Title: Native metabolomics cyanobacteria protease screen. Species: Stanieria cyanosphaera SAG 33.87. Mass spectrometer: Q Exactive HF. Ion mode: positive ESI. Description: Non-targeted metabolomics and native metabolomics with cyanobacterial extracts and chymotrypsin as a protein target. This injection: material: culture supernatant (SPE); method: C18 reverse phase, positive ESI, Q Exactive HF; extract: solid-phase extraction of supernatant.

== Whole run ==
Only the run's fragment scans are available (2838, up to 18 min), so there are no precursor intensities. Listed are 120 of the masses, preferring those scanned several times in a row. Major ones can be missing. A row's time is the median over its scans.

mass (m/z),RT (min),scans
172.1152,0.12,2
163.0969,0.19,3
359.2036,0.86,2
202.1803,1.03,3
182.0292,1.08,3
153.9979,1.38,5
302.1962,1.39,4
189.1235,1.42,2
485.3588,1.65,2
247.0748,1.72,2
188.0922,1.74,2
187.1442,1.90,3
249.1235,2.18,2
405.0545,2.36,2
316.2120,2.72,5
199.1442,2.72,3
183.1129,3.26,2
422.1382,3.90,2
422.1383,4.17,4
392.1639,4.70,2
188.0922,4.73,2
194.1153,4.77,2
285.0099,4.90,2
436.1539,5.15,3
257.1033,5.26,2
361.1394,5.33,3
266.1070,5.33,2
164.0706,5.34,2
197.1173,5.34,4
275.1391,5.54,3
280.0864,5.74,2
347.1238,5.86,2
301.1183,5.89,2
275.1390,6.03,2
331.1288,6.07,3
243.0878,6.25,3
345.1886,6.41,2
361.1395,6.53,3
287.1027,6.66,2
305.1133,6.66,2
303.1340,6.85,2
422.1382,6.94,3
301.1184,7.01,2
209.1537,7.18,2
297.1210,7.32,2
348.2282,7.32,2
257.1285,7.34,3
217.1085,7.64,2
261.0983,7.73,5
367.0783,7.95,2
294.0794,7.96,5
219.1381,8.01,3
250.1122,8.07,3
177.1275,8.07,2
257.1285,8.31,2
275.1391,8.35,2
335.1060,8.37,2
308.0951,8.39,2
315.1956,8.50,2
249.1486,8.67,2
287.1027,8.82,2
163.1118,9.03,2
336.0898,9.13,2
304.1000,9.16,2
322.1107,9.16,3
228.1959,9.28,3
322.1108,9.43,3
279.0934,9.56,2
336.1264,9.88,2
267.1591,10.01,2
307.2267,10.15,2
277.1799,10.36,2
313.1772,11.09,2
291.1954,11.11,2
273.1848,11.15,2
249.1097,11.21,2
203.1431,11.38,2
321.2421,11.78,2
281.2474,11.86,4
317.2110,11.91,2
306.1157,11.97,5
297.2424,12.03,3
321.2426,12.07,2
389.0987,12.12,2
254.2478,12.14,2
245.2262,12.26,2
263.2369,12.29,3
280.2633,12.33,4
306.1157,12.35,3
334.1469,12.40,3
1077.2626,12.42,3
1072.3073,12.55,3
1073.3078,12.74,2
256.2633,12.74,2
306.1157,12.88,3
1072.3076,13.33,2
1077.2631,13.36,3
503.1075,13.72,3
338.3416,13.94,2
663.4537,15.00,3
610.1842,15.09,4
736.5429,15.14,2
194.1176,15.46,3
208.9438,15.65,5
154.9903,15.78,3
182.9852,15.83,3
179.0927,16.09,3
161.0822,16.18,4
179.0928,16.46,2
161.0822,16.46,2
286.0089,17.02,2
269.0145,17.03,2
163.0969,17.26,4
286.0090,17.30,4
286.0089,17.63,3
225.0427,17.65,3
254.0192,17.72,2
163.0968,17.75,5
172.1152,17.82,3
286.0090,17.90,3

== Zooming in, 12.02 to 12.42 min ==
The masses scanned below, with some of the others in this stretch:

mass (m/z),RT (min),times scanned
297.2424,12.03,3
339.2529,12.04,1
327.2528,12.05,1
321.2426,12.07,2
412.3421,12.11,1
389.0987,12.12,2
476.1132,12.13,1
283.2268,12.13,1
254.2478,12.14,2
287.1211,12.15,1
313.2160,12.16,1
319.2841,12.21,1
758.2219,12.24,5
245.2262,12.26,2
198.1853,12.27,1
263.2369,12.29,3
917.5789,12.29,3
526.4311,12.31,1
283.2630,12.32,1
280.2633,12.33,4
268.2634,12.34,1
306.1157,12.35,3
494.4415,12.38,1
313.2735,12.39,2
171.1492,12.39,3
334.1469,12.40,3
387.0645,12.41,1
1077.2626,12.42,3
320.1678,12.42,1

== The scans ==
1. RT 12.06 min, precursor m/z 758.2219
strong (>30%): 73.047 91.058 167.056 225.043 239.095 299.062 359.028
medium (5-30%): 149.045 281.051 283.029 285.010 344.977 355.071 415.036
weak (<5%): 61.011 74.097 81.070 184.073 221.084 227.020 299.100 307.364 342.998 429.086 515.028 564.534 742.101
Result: Likely siloxane background ion. (p = 0.95)

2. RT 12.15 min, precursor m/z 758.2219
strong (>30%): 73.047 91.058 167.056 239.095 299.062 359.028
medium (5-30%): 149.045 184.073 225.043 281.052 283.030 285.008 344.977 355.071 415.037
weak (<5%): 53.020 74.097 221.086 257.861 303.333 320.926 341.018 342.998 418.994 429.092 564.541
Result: Likely siloxane background ion. (p = 0.95)

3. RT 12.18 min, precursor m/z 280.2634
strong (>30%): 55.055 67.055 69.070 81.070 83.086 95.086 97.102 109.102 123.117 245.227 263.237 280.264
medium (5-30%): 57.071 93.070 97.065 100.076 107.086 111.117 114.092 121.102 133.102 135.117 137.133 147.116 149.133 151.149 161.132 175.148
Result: Tentatively the lipid FA 18:2 amide (C18H33NO, [M+H]+). (p = 0.66).
Peaks:
  55.055 = C4H7+
  57.071 = C4H9+
  67.055 = C5H7+
  69.070 = C5H9+
  81.070 = C6H9+
  83.086 = C6H11+
  93.070 = C7H9+
  95.086 = C7H11+
  97.065 = C6H9O+
  97.102 = C7H13+
  100.076 = C5H10NO+
  107.086 = C8H11+
  109.102 = C8H13+
  111.117 = C8H15+
  114.092 = C6H12NO+
  121.102 = C9H13+
  123.117 = C9H15+
  133.102 = C10H13+
  135.117 = C10H15+
  137.133 = C10H17+
  147.116 = C11H15+
  149.133 = C11H17+
  151.149 = C11H19+
  245.227 = C18H29+ (H2O + NH3 lost)
  263.237 = C18H31O+ (NH3 lost)
  280.264 = C18H34NO+ precursor

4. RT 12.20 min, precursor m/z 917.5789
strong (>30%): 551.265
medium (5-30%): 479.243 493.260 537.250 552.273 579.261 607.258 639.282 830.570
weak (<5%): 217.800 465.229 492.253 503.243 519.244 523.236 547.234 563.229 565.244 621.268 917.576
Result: Tentative composition C56H77N4O7+. (p = 0.68).
Candidates for C56H76N4O7 [M+H]+, with the chance of each:
  17% C=Cc1c(C)c2cc3nc(c4c5nc(cc6[nH]c(cc1[nH]2)c(C)c6CC)C(C)=C5C(=O)OC4(OC)C(=O)OC)C(CCC(=O)OCC=C(C)CCCC(C)CCCC(C)CCCC(C)C)C3C
  6% C=Cc1c2[nH]c(c1C)C=C1N=C(C(=C(O)C(=O)OC)C3=NC(=CC4=NC(=C2)C(C)=C4CC)C(C)=C3C(=O)OC)C(CCC(=O)OCC=C(C)CCCC(C)CCCC(C)CCCC(C)C)C1C
  77% not listed
Peaks:
  479.243 = C29H35O6+
  537.250 = C32H33N4O4+
  551.265 = C33H35N4O4+
  552.273 = C30H38N3O7+
  579.261 = C34H35N4O5+
  607.258 = C35H35N4O6+
  639.282 = C36H39N4O7+
  917.576 = C56H77N4O7+ precursor

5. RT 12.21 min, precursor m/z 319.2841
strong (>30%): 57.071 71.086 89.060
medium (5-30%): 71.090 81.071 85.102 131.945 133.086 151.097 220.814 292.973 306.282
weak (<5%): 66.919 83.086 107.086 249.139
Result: [M+H]+ of Triethylene Glycol Monododecyl Ether (C18H38O4); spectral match. C(COCCOCCCCCCCCCCCC)OCCO The spectrum does not place double bonds or branches.
Peaks:
  57.071 = C4H9+
  71.086 = C5H11+
  85.102 = C6H13+
  151.097 = C6H15O4+

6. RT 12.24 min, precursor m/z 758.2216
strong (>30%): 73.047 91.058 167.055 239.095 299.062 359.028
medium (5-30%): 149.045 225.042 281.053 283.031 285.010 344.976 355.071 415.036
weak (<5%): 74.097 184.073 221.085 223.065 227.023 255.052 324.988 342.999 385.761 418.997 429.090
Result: Likely siloxane background ion. (p = 0.95)

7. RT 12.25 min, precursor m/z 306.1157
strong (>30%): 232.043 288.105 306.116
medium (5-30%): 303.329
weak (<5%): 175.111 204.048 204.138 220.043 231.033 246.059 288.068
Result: Likely formula C16H19NO3S ([M+H]+, ion C16H20NO3S+). (p = 0.74).
Peaks:
  204.048 = C11H10NOS+
  232.043 = C12H10NO2S+ (C4H10O lost)
  288.105 = C16H18NO2S+ (H2O lost)
  306.116 = C16H20NO3S+ precursor

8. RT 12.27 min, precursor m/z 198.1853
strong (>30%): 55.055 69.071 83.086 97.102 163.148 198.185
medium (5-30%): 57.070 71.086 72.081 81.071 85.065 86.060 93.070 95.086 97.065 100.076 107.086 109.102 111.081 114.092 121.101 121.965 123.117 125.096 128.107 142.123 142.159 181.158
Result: Ion formula C12H24NO+; adduct and structure open. (p = 1.00).
Candidates for C12H25NO2 [M+H-H2O]+, with the chance of each:
  7% 3-hydroxydodecanamide, CCCCCCCCCC(O)CC(N)=O
  3% CCCCCCC(O)CCCCC(N)=O (in silico)
  90% not listed
Peaks:
  55.055 = C4H7+
  57.070 = C4H9+
  69.071 = C5H9+
  71.086 = C5H11+
  72.081 = C4H10N+
  81.071 = C6H9+
  83.086 = C6H11+
  85.065 = C5H9O+
  86.060 = C4H8NO+
  93.070 = C7H9+
  95.086 = C7H11+
  97.065 = C6H9O+
  97.102 = C7H13+
  100.076 = C5H10NO+ (C7H14 lost)
  107.086 = C8H11+
  109.102 = C8H13+ (C4H11NO lost)
  111.081 = C7H11O+ (C5H13N lost)
  114.092 = C6H12NO+ (C6H12 lost)
  121.101 = C9H13+
  123.117 = C9H15+ (C3H9NO lost)
  125.096 = C8H13O+ (C4H11N lost)
  128.107 = C7H14NO+ (C5H10 lost)
  142.123 = C8H16NO+ (C4H8 lost)
  142.159 = C9H20N+ (C3H4O lost)
  163.148 = C12H19+ (H2O + NH3 lost)
  198.185 = C12H24NO+ precursor

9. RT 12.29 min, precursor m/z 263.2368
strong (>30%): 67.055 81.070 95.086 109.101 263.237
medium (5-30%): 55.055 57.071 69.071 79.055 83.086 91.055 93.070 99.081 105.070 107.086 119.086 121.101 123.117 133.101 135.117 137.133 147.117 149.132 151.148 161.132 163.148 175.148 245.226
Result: Elutes with scan 3, and together they fit one molecule, C18H33NO, as [M+H]+ there and [M+H-NH3]+ here. That would make the ion C18H31O+.
Peaks:
  55.055 = C4H7+
  57.071 = C4H9+
  67.055 = C5H7+
  69.071 = C5H9+
  79.055 = C6H7+
  81.070 = C6H9+
  83.086 = C6H11+
  91.055 = C7H7+
  93.070 = C7H9+
  95.086 = C7H11+
  99.081 = C6H11O+
  105.070 = C8H9+
  107.086 = C8H11+
  109.101 = C8H13+
  119.086 = C9H11+
  121.101 = C9H13+
  123.117 = C9H15+
  133.101 = C10H13+
  135.117 = C10H15+
  137.133 = C10H17+
  147.117 = C11H15+
  149.132 = C11H17+
  151.148 = C11H19+
  161.132 = C12H17+
  163.148 = C12H19+
  175.148 = C13H19+ (C5H12O lost)
  245.226 = C18H29+ (H2O lost)
  263.237 = C18H31O+ precursor

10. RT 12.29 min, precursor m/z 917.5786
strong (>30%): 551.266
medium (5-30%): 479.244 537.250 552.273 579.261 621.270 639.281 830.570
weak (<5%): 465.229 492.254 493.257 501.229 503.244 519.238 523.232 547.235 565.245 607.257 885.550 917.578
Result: Tentative composition C56H77N4O7+. (p = 0.68).
Candidates for C56H76N4O7 [M+H]+, with the chance of each:
  17% C=Cc1c(C)c2cc3nc(c4c5nc(cc6[nH]c(cc1[nH]2)c(C)c6CC)C(C)=C5C(=O)OC4(OC)C(=O)OC)C(CCC(=O)OCC=C(C)CCCC(C)CCCC(C)CCCC(C)C)C3C
  6% C=Cc1c2[nH]c(c1C)C=C1N=C(C(=C(O)C(=O)OC)C3=NC(=CC4=NC(=C2)C(C)=C4CC)C(C)=C3C(=O)OC)C(CCC(=O)OCC=C(C)CCCC(C)CCCC(C)CCCC(C)C)C1C
  77% not listed
Peaks:
  537.250 = C32H33N4O4+
  551.266 = C33H35N4O4+
  552.273 = C30H38N3O7+
  579.261 = C34H35N4O5+
  607.257 = C35H35N4O6+
  917.578 = C56H77N4O7+ precursor

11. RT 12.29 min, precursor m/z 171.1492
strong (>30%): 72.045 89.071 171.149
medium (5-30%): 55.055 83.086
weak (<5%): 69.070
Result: Likely formula C9H18N2O ([M+H]+, ion C9H19N2O+). (p = 0.90).
Candidates for C9H18N2O [M+H]+, with the chance of each:
  28% 3-Cyclohexyl-1,1-dimethylurea, CN(C)C(=O)NC1CCCCC1
  72% not listed
Peaks:
  55.055 = C4H7+
  72.045 = C3H6NO+ (C6H13N lost)
  83.086 = C6H11+ (C3H8N2O lost)
  89.071 = C3H9N2O+ (C6H10 lost)
  171.149 = C9H19N2O+ precursor

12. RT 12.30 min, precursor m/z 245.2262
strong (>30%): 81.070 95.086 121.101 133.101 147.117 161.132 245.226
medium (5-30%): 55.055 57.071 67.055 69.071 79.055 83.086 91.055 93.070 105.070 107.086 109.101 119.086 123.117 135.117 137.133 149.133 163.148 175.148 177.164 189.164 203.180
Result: Ion formula C18H29+; adduct and structure open. (p = 1.00).
Peaks:
  55.055 = C4H7+
  57.071 = C4H9+
  67.055 = C5H7+
  69.071 = C5H9+
  79.055 = C6H7+
  81.070 = C6H9+
  83.086 = C6H11+
  91.055 = C7H7+
  93.070 = C7H9+
  95.086 = C7H11+
  105.070 = C8H9+
  107.086 = C8H11+
  109.101 = C8H13+
  119.086 = C9H11+
  121.101 = C9H13+
  123.117 = C9H15+
  133.101 = C10H13+
  135.117 = C10H15+
  137.133 = C10H17+
  147.117 = C11H15+ (C7H14 lost)
  149.133 = C11H17+ (C7H12 lost)
  161.132 = C12H17+ (C6H12 lost)
  163.148 = C12H19+ (C6H10 lost)
  175.148 = C13H19+ (C5H10 lost)
  177.164 = C13H21+ (C5H8 lost)
  189.164 = C14H21+ (C4H8 lost)
  203.180 = C15H23+ (C3H6 lost)
  245.226 = C18H29+ precursor

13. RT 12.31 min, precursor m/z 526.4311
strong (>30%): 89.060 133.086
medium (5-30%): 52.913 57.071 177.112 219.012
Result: Likely formula C27H56O8 ([M+NH4]+, ion C27H60NO8+). (p = 0.94). Class: Organooxygen compounds.
Candidates for C27H56O8 [M+NH4]+, with the chance of each:
  19% CCCCCCCCCCCCCOCCOCCOCCOCCOCCOCCOCCO
  10% CCCCCCCCCCCC(C)OCCOCCOCCOCCOCCOCCOCCO (in silico)
  71% not listed
Peaks:
  57.071 = C4H9+

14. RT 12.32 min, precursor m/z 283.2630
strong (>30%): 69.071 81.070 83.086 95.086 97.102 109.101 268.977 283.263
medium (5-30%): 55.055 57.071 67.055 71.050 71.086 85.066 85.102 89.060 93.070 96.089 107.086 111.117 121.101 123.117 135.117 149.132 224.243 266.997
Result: Ion formula C18H35O2+; adduct and structure open. (p = 1.00).
Peaks:
  55.055 = C4H7+
  57.071 = C4H9+
  67.055 = C5H7+
  69.071 = C5H9+
  71.050 = C4H7O+
  71.086 = C5H11+
  81.070 = C6H9+
  83.086 = C6H11+
  85.066 = C5H9O+
  85.102 = C6H13+
  93.070 = C7H9+
  95.086 = C7H11+
  97.102 = C7H13+
  107.086 = C8H11+
  109.101 = C8H13+
  111.117 = C8H15+
  121.101 = C9H13+
  123.117 = C9H15+
  135.117 = C10H15+
  149.132 = C11H17+
  283.263 = C18H35O2+ precursor

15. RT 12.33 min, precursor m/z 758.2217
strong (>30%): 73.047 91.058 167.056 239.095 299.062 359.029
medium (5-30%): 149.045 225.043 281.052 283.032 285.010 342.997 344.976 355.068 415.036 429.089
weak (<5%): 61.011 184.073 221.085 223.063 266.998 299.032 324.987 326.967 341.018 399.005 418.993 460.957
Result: Likely siloxane background ion. (p = 0.95)

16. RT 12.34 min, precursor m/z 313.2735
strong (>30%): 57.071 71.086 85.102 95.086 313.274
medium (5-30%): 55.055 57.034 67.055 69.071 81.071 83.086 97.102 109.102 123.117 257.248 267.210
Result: Probably MG 16:0, C19H38O4, as [M+H-H2O]+. (p = 0.84).
Peaks:
  55.055 = C4H7+
  57.034 = C3H5O+
  57.071 = C4H9+
  67.055 = C5H7+
  69.071 = C5H9+
  71.086 = C5H11+
  81.071 = C6H9+
  83.086 = C6H11+
  85.102 = C6H13+
  95.086 = C7H11+
  97.102 = C7H13+
  109.102 = C8H13+
  123.117 = C9H15+
  257.248 = C16H33O2+ (C3H4O lost)
  313.274 = C19H37O3+ precursor

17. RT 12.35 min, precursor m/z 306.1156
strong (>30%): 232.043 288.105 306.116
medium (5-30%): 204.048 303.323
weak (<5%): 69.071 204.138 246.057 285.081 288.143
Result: Likely formula C16H19NO3S ([M+H]+, ion C16H20NO3S+). (p = 0.74).
Peaks:
  204.048 = C11H10NOS+
  232.043 = C12H10NO2S+ (C4H10O lost)
  288.105 = C16H18NO2S+ (H2O lost)
  306.116 = C16H20NO3S+ precursor

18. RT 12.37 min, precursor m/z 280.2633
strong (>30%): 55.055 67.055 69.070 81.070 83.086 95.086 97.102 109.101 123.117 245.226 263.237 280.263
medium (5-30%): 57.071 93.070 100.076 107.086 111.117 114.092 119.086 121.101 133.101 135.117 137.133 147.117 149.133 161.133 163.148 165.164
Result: Tentatively the lipid FA 18:2 amide (C18H33NO, [M+H]+). (p = 0.66).
Peaks:
  55.055 = C4H7+
  57.071 = C4H9+
  67.055 = C5H7+
  69.070 = C5H9+
  81.070 = C6H9+
  83.086 = C6H11+
  93.070 = C7H9+
  95.086 = C7H11+
  97.102 = C7H13+
  100.076 = C5H10NO+
  107.086 = C8H11+
  109.101 = C8H13+
  111.117 = C8H15+
  114.092 = C6H12NO+
  119.086 = C9H11+
  121.101 = C9H13+
  123.117 = C9H15+
  133.101 = C10H13+
  135.117 = C10H15+
  137.133 = C10H17+
  147.117 = C11H15+
  149.133 = C11H17+
  163.148 = C12H19+
  165.164 = C12H21+
  245.226 = C18H29+ (H2O + NH3 lost)
  263.237 = C18H31O+ (NH3 lost)
  280.263 = C18H34NO+ precursor

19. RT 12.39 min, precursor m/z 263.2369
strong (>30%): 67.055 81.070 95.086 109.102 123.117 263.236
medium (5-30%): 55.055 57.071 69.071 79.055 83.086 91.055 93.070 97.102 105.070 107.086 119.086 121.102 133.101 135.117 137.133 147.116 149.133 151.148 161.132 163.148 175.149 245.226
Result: This mass peaks at the same time as that of scan 3, and together they fit one molecule, C18H33NO, as [M+H]+ there and [M+H-NH3]+ here. That would make the ion C18H31O+.
Peaks:
  55.055 = C4H7+
  57.071 = C4H9+
  67.055 = C5H7+
  69.071 = C5H9+
  79.055 = C6H7+
  81.070 = C6H9+
  83.086 = C6H11+
  91.055 = C7H7+
  93.070 = C7H9+
  95.086 = C7H11+
  97.102 = C7H13+
  105.070 = C8H9+
  107.086 = C8H11+
  109.102 = C8H13+
  119.086 = C9H11+
  121.102 = C9H13+
  123.117 = C9H15+
  133.101 = C10H13+
  135.117 = C10H15+
  137.133 = C10H17+
  147.116 = C11H15+
  149.133 = C11H17+
  151.148 = C11H19+
  161.132 = C12H17+
  163.148 = C12H19+
  175.149 = C13H19+ (C5H12O lost)
  245.226 = C18H29+ (H2O lost)
  263.236 = C18H31O+ precursor

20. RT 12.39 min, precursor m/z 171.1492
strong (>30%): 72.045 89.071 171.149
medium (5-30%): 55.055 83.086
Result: Likely formula C9H18N2O ([M+H]+, ion C9H19N2O+). (p = 0.91).
Candidates for C9H18N2O [M+H]+, with the chance of each:
  28% 3-Cyclohexyl-1,1-dimethylurea, CN(C)C(=O)NC1CCCCC1
  72% not listed
Peaks:
  55.055 = C4H7+
  72.045 = C3H6NO+ (C6H13N lost)
  83.086 = C6H11+ (C3H8N2O lost)
  89.071 = C3H9N2O+ (C6H10 lost)
  171.149 = C9H19N2O+ precursor

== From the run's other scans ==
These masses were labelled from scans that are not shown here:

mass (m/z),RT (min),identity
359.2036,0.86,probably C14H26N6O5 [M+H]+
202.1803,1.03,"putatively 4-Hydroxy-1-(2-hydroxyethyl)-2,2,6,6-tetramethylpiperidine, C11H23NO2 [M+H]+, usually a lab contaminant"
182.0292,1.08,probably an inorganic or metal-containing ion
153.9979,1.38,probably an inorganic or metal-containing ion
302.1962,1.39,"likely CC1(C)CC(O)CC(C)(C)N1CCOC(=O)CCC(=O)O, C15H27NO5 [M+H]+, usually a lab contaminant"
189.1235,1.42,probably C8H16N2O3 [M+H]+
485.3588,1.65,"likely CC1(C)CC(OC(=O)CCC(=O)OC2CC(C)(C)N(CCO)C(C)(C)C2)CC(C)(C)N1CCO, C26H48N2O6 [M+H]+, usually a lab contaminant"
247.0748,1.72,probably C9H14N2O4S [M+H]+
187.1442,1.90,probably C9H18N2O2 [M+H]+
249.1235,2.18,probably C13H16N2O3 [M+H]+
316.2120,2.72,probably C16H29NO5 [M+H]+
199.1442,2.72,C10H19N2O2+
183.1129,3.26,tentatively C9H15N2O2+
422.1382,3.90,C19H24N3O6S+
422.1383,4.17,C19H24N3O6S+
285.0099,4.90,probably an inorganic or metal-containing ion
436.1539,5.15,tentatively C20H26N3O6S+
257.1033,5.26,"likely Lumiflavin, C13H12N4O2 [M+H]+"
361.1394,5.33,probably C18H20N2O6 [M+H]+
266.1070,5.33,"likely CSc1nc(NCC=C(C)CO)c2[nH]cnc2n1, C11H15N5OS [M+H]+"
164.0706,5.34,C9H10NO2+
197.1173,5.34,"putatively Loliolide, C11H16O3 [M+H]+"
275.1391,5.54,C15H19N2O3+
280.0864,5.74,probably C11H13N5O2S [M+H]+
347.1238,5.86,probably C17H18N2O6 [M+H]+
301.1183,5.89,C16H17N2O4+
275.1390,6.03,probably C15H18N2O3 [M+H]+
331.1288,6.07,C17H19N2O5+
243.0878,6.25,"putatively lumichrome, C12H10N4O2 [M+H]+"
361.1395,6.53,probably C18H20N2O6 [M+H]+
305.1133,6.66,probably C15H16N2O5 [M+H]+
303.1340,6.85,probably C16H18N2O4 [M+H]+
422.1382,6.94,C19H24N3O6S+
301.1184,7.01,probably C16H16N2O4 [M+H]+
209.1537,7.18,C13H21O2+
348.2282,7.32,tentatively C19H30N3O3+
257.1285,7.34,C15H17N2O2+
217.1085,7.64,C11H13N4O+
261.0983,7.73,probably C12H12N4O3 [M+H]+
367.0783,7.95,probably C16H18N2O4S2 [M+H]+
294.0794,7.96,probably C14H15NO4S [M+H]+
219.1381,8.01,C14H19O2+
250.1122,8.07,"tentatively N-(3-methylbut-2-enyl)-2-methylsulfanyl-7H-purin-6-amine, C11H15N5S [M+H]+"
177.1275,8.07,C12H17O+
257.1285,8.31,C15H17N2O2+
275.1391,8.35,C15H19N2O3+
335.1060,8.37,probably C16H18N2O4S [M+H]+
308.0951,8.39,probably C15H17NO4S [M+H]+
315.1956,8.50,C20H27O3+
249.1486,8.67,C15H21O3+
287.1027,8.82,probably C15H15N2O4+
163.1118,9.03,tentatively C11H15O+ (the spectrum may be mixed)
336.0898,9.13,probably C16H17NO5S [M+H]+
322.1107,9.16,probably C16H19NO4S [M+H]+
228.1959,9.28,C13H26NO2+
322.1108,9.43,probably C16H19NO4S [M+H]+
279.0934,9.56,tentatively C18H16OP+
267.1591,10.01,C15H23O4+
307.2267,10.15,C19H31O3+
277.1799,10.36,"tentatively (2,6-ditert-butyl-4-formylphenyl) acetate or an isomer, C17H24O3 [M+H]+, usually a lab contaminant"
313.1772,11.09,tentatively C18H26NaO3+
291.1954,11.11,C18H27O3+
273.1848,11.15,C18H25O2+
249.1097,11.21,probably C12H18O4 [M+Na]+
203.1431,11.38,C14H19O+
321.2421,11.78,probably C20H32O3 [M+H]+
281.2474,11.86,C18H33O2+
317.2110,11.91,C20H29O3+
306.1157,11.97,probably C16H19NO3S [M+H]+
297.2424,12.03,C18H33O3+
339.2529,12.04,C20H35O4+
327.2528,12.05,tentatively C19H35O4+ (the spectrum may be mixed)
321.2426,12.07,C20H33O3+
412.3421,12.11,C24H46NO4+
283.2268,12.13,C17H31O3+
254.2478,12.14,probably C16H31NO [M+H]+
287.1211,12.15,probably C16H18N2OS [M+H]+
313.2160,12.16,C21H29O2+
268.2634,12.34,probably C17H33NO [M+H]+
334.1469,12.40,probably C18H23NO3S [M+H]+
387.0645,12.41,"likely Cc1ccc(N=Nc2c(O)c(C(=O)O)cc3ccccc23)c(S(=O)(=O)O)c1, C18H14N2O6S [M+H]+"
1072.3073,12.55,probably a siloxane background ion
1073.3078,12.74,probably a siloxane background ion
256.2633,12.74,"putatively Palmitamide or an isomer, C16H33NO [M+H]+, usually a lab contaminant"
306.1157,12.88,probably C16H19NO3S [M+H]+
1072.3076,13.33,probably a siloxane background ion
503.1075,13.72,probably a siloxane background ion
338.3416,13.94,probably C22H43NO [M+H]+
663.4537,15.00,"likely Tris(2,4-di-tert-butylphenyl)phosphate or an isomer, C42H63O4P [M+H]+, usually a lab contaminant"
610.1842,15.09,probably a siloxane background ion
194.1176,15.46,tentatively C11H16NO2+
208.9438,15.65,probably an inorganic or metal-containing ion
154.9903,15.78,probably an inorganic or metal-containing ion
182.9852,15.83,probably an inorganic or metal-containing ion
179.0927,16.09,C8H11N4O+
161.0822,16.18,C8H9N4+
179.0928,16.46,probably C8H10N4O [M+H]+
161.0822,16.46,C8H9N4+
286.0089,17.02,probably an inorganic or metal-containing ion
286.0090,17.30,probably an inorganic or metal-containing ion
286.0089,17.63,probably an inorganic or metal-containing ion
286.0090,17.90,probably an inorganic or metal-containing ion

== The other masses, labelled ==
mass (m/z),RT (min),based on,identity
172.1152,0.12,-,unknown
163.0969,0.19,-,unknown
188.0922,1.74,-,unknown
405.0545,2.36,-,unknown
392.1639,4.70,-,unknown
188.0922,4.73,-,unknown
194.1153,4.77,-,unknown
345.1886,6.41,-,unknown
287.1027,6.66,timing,probably [M+H-H2O]+ of the molecule that gives 305.1133 (C15H16N2O5)
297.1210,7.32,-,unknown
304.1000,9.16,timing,probably [M+H-H2O]+ of the molecule that gives 322.1107 (C16H19NO4S)
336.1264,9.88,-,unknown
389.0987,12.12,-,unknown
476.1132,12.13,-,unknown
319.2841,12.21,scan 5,"putatively Triethylene Glycol Monododecyl Ether or an isomer, C18H38O4 [M+H]+, usually a lab contaminant"
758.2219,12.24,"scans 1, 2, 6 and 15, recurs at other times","probably a siloxane background ion (perhaps background, or a peak's tail)"
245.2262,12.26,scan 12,C18H29+
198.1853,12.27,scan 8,C12H24NO+
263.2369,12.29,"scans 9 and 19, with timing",probably [M+H-NH3]+ of the molecule that gives 280.2633 (tentatively FA 18:2 amide)
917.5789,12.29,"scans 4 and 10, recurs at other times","tentatively C56H77N4O7+ (perhaps background, or a peak's tail)"
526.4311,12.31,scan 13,probably C27H56O8 [M+NH4]+
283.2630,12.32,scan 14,C18H35O2+
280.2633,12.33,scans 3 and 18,"tentatively FA 18:2 amide, C18H33NO [M+H]+"
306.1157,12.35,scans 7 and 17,probably C16H19NO3S [M+H]+
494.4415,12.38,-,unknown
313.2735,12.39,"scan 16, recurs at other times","likely MG 16:0, C19H38O4 [M+H-H2O]+ (perhaps background, or a peak's tail)"
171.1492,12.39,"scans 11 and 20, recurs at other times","probably C9H18N2O [M+H]+ (perhaps background, or a peak's tail)"
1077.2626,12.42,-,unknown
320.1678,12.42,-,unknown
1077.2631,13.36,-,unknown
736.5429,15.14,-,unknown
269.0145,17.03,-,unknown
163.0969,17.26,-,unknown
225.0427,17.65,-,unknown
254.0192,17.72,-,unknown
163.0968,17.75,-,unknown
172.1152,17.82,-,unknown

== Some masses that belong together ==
- At 6.66 min, 2 masses probably come from one molecule, C15H16N2O5: 305.1133 [M+H]+ and 287.1027 [M+H-H2O]+.
- At 9.16 min, 2 masses probably come from one molecule, C16H19NO4S: 322.1107 [M+H]+ and 304.1000 [M+H-H2O]+.
- At 12.33 min, 2 masses probably come from one molecule, tentatively FA 18:2 amide (C18H33NO): 280.2633 [M+H]+ and 263.2369 [M+H-NH3]+.